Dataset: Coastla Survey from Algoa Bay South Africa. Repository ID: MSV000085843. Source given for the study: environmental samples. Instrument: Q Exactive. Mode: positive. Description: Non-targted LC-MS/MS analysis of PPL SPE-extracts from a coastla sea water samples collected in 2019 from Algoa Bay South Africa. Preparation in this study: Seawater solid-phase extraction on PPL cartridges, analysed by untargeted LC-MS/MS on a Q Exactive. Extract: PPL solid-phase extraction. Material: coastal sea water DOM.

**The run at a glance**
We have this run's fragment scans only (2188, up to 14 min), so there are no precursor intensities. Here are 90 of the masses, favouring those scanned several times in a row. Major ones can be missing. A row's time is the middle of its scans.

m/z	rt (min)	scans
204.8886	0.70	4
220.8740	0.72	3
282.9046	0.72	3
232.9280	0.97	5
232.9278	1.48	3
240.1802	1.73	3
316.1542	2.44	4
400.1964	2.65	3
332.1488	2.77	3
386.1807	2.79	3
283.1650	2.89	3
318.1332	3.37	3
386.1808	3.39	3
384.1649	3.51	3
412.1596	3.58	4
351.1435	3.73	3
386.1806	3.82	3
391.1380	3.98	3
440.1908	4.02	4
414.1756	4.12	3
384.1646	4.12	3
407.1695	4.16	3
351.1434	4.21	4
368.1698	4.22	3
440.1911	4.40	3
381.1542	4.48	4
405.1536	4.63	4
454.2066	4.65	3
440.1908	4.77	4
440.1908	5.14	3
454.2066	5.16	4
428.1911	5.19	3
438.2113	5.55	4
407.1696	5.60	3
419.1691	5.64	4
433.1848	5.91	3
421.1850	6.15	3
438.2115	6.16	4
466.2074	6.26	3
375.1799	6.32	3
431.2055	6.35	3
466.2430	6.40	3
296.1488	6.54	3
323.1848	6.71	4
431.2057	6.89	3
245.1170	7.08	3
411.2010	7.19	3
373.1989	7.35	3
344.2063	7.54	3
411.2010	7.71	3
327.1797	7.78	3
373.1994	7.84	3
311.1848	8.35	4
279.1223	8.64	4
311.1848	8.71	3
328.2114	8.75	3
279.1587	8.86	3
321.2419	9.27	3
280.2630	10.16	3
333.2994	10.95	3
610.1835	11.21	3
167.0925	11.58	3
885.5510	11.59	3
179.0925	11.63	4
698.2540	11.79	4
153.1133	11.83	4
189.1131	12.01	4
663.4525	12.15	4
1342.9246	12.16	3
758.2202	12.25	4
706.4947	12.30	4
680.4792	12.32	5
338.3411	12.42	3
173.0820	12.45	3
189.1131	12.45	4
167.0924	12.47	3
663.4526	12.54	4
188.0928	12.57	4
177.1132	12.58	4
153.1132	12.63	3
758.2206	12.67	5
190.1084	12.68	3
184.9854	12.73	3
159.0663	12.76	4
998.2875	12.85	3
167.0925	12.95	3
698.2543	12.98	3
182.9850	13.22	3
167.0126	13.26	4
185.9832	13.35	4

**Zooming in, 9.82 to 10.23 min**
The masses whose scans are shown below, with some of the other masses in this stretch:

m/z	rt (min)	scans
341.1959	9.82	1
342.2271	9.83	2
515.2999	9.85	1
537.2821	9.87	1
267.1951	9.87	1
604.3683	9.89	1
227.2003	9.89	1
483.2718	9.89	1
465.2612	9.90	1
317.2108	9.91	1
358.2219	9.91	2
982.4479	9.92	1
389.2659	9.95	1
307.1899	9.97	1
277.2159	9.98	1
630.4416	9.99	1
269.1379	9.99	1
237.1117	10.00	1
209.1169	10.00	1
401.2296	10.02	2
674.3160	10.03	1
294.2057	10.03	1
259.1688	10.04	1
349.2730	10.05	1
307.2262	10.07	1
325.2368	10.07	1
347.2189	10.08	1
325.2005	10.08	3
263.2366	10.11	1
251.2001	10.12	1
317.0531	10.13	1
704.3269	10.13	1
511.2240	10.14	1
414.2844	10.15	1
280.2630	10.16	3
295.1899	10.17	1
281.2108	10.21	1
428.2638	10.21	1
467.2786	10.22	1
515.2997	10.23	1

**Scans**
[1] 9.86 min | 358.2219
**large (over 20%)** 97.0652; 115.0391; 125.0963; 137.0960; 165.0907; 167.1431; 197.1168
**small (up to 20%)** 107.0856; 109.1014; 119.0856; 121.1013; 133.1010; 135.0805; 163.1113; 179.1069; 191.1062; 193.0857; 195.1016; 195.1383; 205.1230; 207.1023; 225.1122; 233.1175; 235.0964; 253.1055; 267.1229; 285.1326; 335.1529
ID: Ion C18H32NO6+, likely [M+NH4]+ of C18H28O6; structure open.
Fragment ions:
97.0652 C6H9O+
107.0856 C8H11+
109.1014 C8H13+
115.0391 C5H7O3+
119.0856 C9H11+
121.1013 C9H13+
125.0963 C8H13O+
137.0960 C9H13O+
163.1113 C11H15O+
165.0907 C10H13O2+
167.1431 C11H19O+
179.1069 C11H15O2+
191.1062 C12H15O2+
193.0857 C11H13O3+
195.1016 C11H15O3+
195.1383 C12H19O2+
197.1168 C11H17O3+
225.1122 C12H17O4+

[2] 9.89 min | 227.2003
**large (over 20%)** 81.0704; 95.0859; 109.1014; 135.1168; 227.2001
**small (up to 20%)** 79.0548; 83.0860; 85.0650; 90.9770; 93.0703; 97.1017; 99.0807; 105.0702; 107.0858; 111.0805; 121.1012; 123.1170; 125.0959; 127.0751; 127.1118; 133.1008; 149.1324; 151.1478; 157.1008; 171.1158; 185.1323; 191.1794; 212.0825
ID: Ion C14H27O2+, likely [M+H]+ of C14H26O2; structure open.
Fragment ions:
79.0548 C6H7+
81.0704 C6H9+
83.0860 C6H11+
85.0650 C5H9O+
93.0703 C7H9+
95.0859 C7H11+
97.1017 C7H13+
99.0807 C6H11O+
105.0702 C8H9+
107.0858 C8H11+
109.1014 C8H13+
111.0805 C7H11O+
121.1012 C9H13+
123.1170 C9H15+
125.0959 C8H13O+
127.0751 C7H11O2+
127.1118 C8H15O+
149.1324 C11H17+
151.1478 C11H19+ (C3H8O2 lost)
191.1794 C14H23+ (2 H2O lost)
227.2001 C14H27O2+ precursor

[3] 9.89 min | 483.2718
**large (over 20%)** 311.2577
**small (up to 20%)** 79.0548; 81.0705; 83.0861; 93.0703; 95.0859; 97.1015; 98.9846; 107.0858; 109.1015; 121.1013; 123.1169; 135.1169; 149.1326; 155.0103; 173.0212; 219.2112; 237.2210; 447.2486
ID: Ion C22H44O9P+, likely [M+H]+ of C22H43O9P; structure open.
Fragment ions:
81.0705 C6H9+
83.0861 C6H11+
95.0859 C7H11+
97.1015 C7H13+
98.9846 H4O4P+
109.1015 C8H13+
121.1013 C9H13+
135.1169 C10H15+
155.0103 C3H8O5P+
237.2210 C16H29O+
311.2577 C19H35O3+

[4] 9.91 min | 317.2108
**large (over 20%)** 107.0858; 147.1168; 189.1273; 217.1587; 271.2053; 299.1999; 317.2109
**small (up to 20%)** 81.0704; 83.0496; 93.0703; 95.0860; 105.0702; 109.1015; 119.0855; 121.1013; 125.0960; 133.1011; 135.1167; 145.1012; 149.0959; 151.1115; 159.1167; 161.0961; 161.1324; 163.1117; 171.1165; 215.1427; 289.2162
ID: The ion is C20H29O3+.
Fragment ions:
81.0704 C6H9+
83.0496 C5H7O+
93.0703 C7H9+
95.0860 C7H11+
105.0702 C8H9+
107.0858 C8H11+
109.1015 C8H13+
119.0855 C9H11+
121.1013 C9H13+
125.0960 C8H13O+
135.1167 C10H15+
147.1168 C11H15+
149.0959 C10H13O+
151.1115 C10H15O+
159.1167 C12H15+
161.0961 C11H13O+
161.1324 C12H17+
163.1117 C11H15O+
171.1165 C13H15+
189.1273 C13H17O+
215.1427 C15H19O+
217.1587 C15H21O+
271.2053 C19H27O+ (CH2O2 lost)
289.2162 C19H29O2+ (CO lost)
317.2109 C20H29O3+ precursor

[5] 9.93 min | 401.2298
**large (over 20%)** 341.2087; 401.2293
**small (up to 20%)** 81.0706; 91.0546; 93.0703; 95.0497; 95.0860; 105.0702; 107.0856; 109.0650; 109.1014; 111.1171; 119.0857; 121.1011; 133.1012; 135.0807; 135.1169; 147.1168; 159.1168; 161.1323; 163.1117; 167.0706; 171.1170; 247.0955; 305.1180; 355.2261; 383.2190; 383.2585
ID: Ion C22H34NaO5+, likely [M+Na]+ of C22H34O5; structure open.
Fragment ions:
81.0706 C6H9+
91.0546 C7H7+
93.0703 C7H9+
95.0497 C6H7O+
95.0860 C7H11+
105.0702 C8H9+
107.0856 C8H11+
109.0650 C7H9O+
109.1014 C8H13+
111.1171 C8H15+
119.0857 C9H11+
121.1011 C9H13+
135.1169 C10H15+
147.1168 C11H15+
159.1168 C12H15+
161.1323 C12H17+
163.1117 C11H15O+
167.0706 C9H11O3+
171.1170 C13H15+
341.2087 C20H30NaO3+ (C2H4O2 lost)
383.2190 C22H32NaO4+ (H2O lost)
401.2293 C22H34NaO5+ precursor

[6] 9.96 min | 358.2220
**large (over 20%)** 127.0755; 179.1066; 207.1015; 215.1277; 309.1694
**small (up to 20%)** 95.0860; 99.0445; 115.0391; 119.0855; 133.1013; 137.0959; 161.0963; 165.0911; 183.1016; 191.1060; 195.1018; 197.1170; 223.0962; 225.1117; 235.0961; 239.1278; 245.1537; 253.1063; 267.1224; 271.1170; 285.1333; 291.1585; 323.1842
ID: Ion C18H32NO6+, likely [M+NH4]+ of C18H28O6; structure open.
Fragment ions:
95.0860 C7H11+
99.0445 C5H7O2+
115.0391 C5H7O3+
119.0855 C9H11+
127.0755 C7H11O2+
137.0959 C9H13O+
161.0963 C11H13O+
165.0911 C10H13O2+
179.1066 C11H15O2+
183.1016 C10H15O3+
191.1060 C12H15O2+
195.1018 C11H15O3+
197.1170 C11H17O3+
215.1277 C11H19O4+
225.1117 C12H17O4+
239.1278 C13H19O4+
245.1537 C16H21O2+
285.1333 C14H21O6+ (C4H11N lost)
309.1694 C17H25O5+

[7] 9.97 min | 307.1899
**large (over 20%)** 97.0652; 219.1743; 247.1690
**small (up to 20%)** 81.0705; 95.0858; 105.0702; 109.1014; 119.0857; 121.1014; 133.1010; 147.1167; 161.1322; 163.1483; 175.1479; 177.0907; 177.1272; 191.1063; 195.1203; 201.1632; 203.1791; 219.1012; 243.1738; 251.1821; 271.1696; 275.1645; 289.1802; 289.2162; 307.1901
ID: The ion is C18H27O4+.
Fragment ions:
81.0705 C6H9+
95.0858 C7H11+
97.0652 C6H9O+
105.0702 C8H9+
109.1014 C8H13+
119.0857 C9H11+
121.1014 C9H13+
147.1167 C11H15+
161.1322 C12H17+
163.1483 C12H19+
175.1479 C13H19+
177.0907 C11H13O2+
177.1272 C12H17O+
191.1063 C12H15O2+
201.1632 C15H21+
203.1791 C15H23+
219.1012 C13H15O3+ (C5H12O lost)
219.1743 C15H23O+ (C3H4O3 lost)
243.1738 C17H23O+ (CH2O2 + H2O lost)
247.1690 C16H23O2+ (C2H4O2 lost)
271.1696 C18H23O2+ (2 H2O lost)
275.1645 C17H23O3+ (CH4O lost)
289.1802 C18H25O3+ (H2O lost)
307.1901 C18H27O4+ precursor

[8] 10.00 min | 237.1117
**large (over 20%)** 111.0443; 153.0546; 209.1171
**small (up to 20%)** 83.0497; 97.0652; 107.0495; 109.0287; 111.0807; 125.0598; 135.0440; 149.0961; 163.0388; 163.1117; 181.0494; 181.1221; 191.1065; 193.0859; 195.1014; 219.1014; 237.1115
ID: The ion is C13H17O4+.
Fragment ions:
83.0497 C5H7O+
111.0443 C6H7O2+
125.0598 C7H9O2+
153.0546 C8H9O3+ (C5H8O lost)
163.1117 C11H15O+ (C2H2O3 lost)
181.0494 C9H9O4+ (C4H8 lost)
181.1221 C11H17O2+ (C2O2 lost)
191.1065 C12H15O2+ (CH2O2 lost)
209.1171 C12H17O3+ (CO lost)
237.1115 C13H17O4+ precursor

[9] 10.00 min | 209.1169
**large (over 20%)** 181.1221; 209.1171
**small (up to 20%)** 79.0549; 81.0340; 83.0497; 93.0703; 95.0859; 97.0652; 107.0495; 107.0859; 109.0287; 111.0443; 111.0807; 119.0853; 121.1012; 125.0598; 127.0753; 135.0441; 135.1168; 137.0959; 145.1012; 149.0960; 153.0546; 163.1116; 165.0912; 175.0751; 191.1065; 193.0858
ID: The ion is C12H17O3+.
Fragment ions:
79.0549 C6H7+
81.0340 C5H5O+
83.0497 C5H7O+
93.0703 C7H9+
95.0859 C7H11+
97.0652 C6H9O+
107.0495 C7H7O+
107.0859 C8H11+
109.0287 C6H5O2+
111.0443 C6H7O2+ (C6H10O lost)
111.0807 C7H11O+ (C5H6O2 lost)
119.0853 C9H11+ (C3H6O3 lost)
121.1012 C9H13+ (C3H4O3 lost)
125.0598 C7H9O2+ (C5H8O lost)
127.0753 C7H11O2+ (C5H6O lost)
135.0441 C8H7O2+ (C4H10O lost)
135.1168 C10H15+ (C2H2O3 lost)
137.0959 C9H13O+ (C3H4O2 lost)
149.0960 C10H13O+ (C2H4O2 lost)
153.0546 C8H9O3+ (C4H8 lost)
163.1116 C11H15O+ (CH2O2 lost)
165.0912 C10H13O2+ (C2H4O lost)
175.0751 C11H11O2+
181.1221 C11H17O2+ (CO lost)
191.1065 C12H15O2+ (H2O lost)
193.0858 C11H13O3+ (CH4 lost)
209.1171 C12H17O3+ precursor

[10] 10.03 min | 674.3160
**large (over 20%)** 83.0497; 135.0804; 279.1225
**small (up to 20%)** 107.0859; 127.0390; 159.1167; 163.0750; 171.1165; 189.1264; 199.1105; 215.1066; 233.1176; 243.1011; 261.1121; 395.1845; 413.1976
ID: Ion C35H48NO12+, likely [M+NH4]+ of C35H44O12; structure open. Likely class: Prenol lipids.
Fragment ions:
83.0497 C5H7O+
107.0859 C8H11+
127.0390 C6H7O3+
215.1066 C14H15O2+
261.1121 C15H17O4+
279.1225 C15H19O5+

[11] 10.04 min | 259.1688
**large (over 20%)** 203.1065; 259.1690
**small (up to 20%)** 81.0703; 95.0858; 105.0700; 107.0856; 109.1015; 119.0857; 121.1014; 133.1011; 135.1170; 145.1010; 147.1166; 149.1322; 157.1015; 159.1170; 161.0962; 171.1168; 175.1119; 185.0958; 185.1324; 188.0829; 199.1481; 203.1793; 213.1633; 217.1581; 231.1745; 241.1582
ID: The ion is C17H23O2+.
Fragment ions:
81.0703 C6H9+
95.0858 C7H11+
105.0700 C8H9+
107.0856 C8H11+
109.1015 C8H13+
119.0857 C9H11+
121.1014 C9H13+
135.1170 C10H15+
147.1166 C11H15+
149.1322 C11H17+
157.1015 C12H13+
159.1170 C12H15+
161.0962 C11H13O+ (C6H10O lost)
171.1168 C13H15+ (C4H8O2 lost)
175.1119 C12H15O+ (C5H8O lost)
185.0958 C13H13O+ (C4H10O lost)
185.1324 C14H17+ (C3H6O2 lost)
188.0829 C12H12O2+•
199.1481 C15H19+ (C2H4O2 lost)
203.1065 C13H15O2+ (C4H8 lost)
203.1793 C15H23+ (C2O2 lost)
213.1633 C16H21+ (CH2O2 lost)
217.1581 C15H21O+ (C2H2O lost)
231.1745 C16H23O+ (CO lost)
241.1582 C17H21O+ (H2O lost)
259.1690 C17H23O2+ precursor

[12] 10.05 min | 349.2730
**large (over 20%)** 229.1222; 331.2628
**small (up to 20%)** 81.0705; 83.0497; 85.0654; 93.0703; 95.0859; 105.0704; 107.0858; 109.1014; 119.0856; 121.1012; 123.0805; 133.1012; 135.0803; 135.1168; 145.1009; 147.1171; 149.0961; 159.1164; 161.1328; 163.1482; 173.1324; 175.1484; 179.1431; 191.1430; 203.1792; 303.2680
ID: The ion is C22H37O3+.
Fragment ions:
81.0705 C6H9+
83.0497 C5H7O+
85.0654 C5H9O+
95.0859 C7H11+
107.0858 C8H11+
119.0856 C9H11+
121.1012 C9H13+
135.1168 C10H15+
147.1171 C11H15+
149.0961 C10H13O+
175.1484 C13H19+
191.1430 C13H19O+
303.2680 C21H35O+ (CH2O2 lost)
331.2628 C22H35O2+ (H2O lost)
Structure candidates for C22H36O3 [M+H]+, most likely first:
CC=Cc1oc(CCCCCCCCCCCCC(=O)O)c(C)c1C (in silico) (6%)
CCCC=Cc1oc(CCCCCCCCCCC(=O)O)c(C)c1C (6%)
none of these (88%)

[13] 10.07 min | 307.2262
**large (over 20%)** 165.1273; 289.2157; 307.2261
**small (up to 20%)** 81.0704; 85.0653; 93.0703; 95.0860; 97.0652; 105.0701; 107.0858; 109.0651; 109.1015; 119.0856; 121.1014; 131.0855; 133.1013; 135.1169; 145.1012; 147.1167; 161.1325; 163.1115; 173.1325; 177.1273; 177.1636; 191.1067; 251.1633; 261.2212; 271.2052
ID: The ion is C19H31O3+.
Fragment ions:
81.0704 C6H9+
85.0653 C5H9O+
93.0703 C7H9+
95.0860 C7H11+
97.0652 C6H9O+
105.0701 C8H9+
107.0858 C8H11+
109.0651 C7H9O+
109.1015 C8H13+
119.0856 C9H11+
121.1014 C9H13+
131.0855 C10H11+
135.1169 C10H15+
147.1167 C11H15+
161.1325 C12H17+
163.1115 C11H15O+
165.1273 C11H17O+
173.1325 C13H17+
177.1273 C12H17O+
177.1636 C13H21+
191.1067 C12H15O2+
261.2212 C18H29O+ (CH2O2 lost)
271.2052 C19H27O+ (2 H2O lost)
289.2157 C19H29O2+ (H2O lost)
307.2261 C19H31O3+ precursor

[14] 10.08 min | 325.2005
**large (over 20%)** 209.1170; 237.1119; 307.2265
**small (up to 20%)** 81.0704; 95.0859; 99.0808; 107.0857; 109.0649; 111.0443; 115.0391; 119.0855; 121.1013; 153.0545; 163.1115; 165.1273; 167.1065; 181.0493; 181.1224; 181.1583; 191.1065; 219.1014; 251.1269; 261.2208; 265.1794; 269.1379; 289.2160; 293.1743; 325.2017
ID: Tentative composition C18H29O5+.
Fragment ions:
95.0859 C7H11+
111.0443 C6H7O2+
153.0545 C8H9O3+
165.1273 C11H17O+
181.0493 C9H9O4+
191.1065 C12H15O2+
209.1170 C12H17O3+
237.1119 C13H17O4+ (C5H12O lost)
265.1794 C16H25O3+ (C2H4O2 lost)
269.1379 C14H21O5+ (C4H8 lost)
293.1743 C17H25O4+ (CH4O lost)
325.2017 C18H29O5+ precursor

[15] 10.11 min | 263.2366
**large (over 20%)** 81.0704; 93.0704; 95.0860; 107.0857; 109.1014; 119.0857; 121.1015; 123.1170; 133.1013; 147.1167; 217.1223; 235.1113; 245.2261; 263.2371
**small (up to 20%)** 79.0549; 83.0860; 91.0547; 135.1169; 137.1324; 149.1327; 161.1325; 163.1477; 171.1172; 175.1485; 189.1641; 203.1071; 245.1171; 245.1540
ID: The ion is C18H31O+.
Fragment ions:
79.0549 C6H7+
81.0704 C6H9+
83.0860 C6H11+
91.0547 C7H7+
93.0704 C7H9+
95.0860 C7H11+
107.0857 C8H11+
109.1014 C8H13+
119.0857 C9H11+
121.1015 C9H13+
123.1170 C9H15+
135.1169 C10H15+
137.1324 C10H17+
147.1167 C11H15+
149.1327 C11H17+
161.1325 C12H17+
163.1477 C12H19+
175.1485 C13H19+ (C5H12O lost)
189.1641 C14H21+ (C4H10O lost)
245.2261 C18H29+ (H2O lost)
263.2371 C18H31O+ precursor

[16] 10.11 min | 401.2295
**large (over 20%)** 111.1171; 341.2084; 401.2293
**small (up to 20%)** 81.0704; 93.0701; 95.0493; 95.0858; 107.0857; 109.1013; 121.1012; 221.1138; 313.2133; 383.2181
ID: Ion C22H34NaO5+, likely [M+Na]+ of C22H34O5; structure open.
Fragment ions:
111.1171 C8H15+
341.2084 C20H30NaO3+ (C2H4O2 lost)
401.2293 C22H34NaO5+ precursor

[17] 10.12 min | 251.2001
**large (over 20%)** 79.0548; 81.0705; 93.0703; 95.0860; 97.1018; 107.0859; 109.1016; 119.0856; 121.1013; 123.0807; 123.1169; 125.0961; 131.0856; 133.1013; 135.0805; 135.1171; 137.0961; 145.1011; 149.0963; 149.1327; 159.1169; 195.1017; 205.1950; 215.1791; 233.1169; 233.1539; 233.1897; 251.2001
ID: The ion is C16H27O2+.
Fragment ions:
79.0548 C6H7+
81.0705 C6H9+
93.0703 C7H9+
95.0860 C7H11+
97.1018 C7H13+
107.0859 C8H11+
109.1016 C8H13+
119.0856 C9H11+
121.1013 C9H13+
123.0807 C8H11O+
123.1169 C9H15+
125.0961 C8H13O+
131.0856 C10H11+
135.1171 C10H15+
137.0961 C9H13O+
149.0963 C10H13O+
149.1327 C11H17+
205.1950 C15H25+ (CH2O2 lost)
215.1791 C16H23+ (2 H2O lost)
233.1897 C16H25O+ (H2O lost)
251.2001 C16H27O2+ precursor

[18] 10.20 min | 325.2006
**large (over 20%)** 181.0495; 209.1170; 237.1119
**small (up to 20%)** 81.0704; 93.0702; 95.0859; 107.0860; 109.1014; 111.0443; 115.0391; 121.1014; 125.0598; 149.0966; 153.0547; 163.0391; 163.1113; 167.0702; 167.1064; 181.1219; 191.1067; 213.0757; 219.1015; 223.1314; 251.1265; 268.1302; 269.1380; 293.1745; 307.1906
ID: Tentative composition C18H29O5+.
Fragment ions:
95.0859 C7H11+
107.0860 C8H11+
109.1014 C8H13+
111.0443 C6H7O2+
115.0391 C5H7O3+
121.1014 C9H13+
149.0966 C10H13O+
153.0547 C8H9O3+
163.1113 C11H15O+
167.0702 C9H11O3+
167.1064 C10H15O2+
181.0495 C9H9O4+
191.1067 C12H15O2+
209.1170 C12H17O3+
237.1119 C13H17O4+ (C5H12O lost)
269.1380 C14H21O5+ (C4H8 lost)
293.1745 C17H25O4+ (CH4O lost)
307.1906 C18H27O4+ (H2O lost)

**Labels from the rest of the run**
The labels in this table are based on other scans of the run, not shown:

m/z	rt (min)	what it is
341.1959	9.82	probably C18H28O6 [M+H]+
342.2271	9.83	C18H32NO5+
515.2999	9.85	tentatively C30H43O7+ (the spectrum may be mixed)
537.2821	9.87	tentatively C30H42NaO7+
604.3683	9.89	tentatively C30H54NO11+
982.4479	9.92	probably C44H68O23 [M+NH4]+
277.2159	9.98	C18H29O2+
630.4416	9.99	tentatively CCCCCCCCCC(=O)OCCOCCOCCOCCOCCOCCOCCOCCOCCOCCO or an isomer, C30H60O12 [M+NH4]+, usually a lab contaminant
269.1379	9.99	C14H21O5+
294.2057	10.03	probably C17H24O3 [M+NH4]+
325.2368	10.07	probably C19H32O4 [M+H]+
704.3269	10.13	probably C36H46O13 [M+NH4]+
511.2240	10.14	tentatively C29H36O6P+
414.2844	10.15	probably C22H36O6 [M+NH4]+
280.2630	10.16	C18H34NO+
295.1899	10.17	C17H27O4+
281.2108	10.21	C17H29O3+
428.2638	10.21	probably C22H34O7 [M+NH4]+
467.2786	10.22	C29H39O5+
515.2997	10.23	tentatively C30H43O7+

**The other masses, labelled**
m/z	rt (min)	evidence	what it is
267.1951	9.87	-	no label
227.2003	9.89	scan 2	probably C14H26O2 [M+H]+
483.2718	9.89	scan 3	probably C22H43O9P [M+H]+
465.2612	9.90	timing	probably [M+H-H2O]+ of the molecule that gives 483.2718 (C22H43O9P)
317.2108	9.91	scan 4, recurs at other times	C20H29O3+ (perhaps background, or a peak's tail)
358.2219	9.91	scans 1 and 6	probably C18H28O6 [M+NH4]+
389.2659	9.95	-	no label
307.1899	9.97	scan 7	C18H27O4+
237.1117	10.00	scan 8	C13H17O4+
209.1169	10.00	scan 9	C12H17O3+
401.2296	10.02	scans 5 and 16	probably C22H34O5 [M+Na]+
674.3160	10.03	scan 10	probably C35H44O12 [M+NH4]+
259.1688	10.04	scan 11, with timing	probably [M+H-H2O]+ of the molecule that gives 294.2057 (C17H24O3)
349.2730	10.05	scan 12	C22H37O3+
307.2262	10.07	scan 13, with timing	probably [M+H-H2O]+ of the molecule that gives 325.2368 (C19H32O4)
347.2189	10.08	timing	probably [M+Na]+ of the molecule that gives 325.2368 (C19H32O4)
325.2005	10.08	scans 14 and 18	tentatively C18H29O5+
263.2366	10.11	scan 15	C18H31O+
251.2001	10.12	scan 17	C16H27O2+
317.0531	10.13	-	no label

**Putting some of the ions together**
- At 9.89 min, 2 masses probably come from one molecule, C22H43O9P: 483.2718 [M+H]+ and 465.2612 [M+H-H2O]+.
- At 10.03 min, 2 masses probably come from one molecule, C17H24O3: 294.2057 [M+NH4]+ and 259.1688 [M+H-H2O]+.
- At 10.07 min, 3 masses probably come from one molecule, C19H32O4: 325.2368 [M+H]+, 347.2189 [M+Na]+ and 307.2262 [M+H-H2O]+.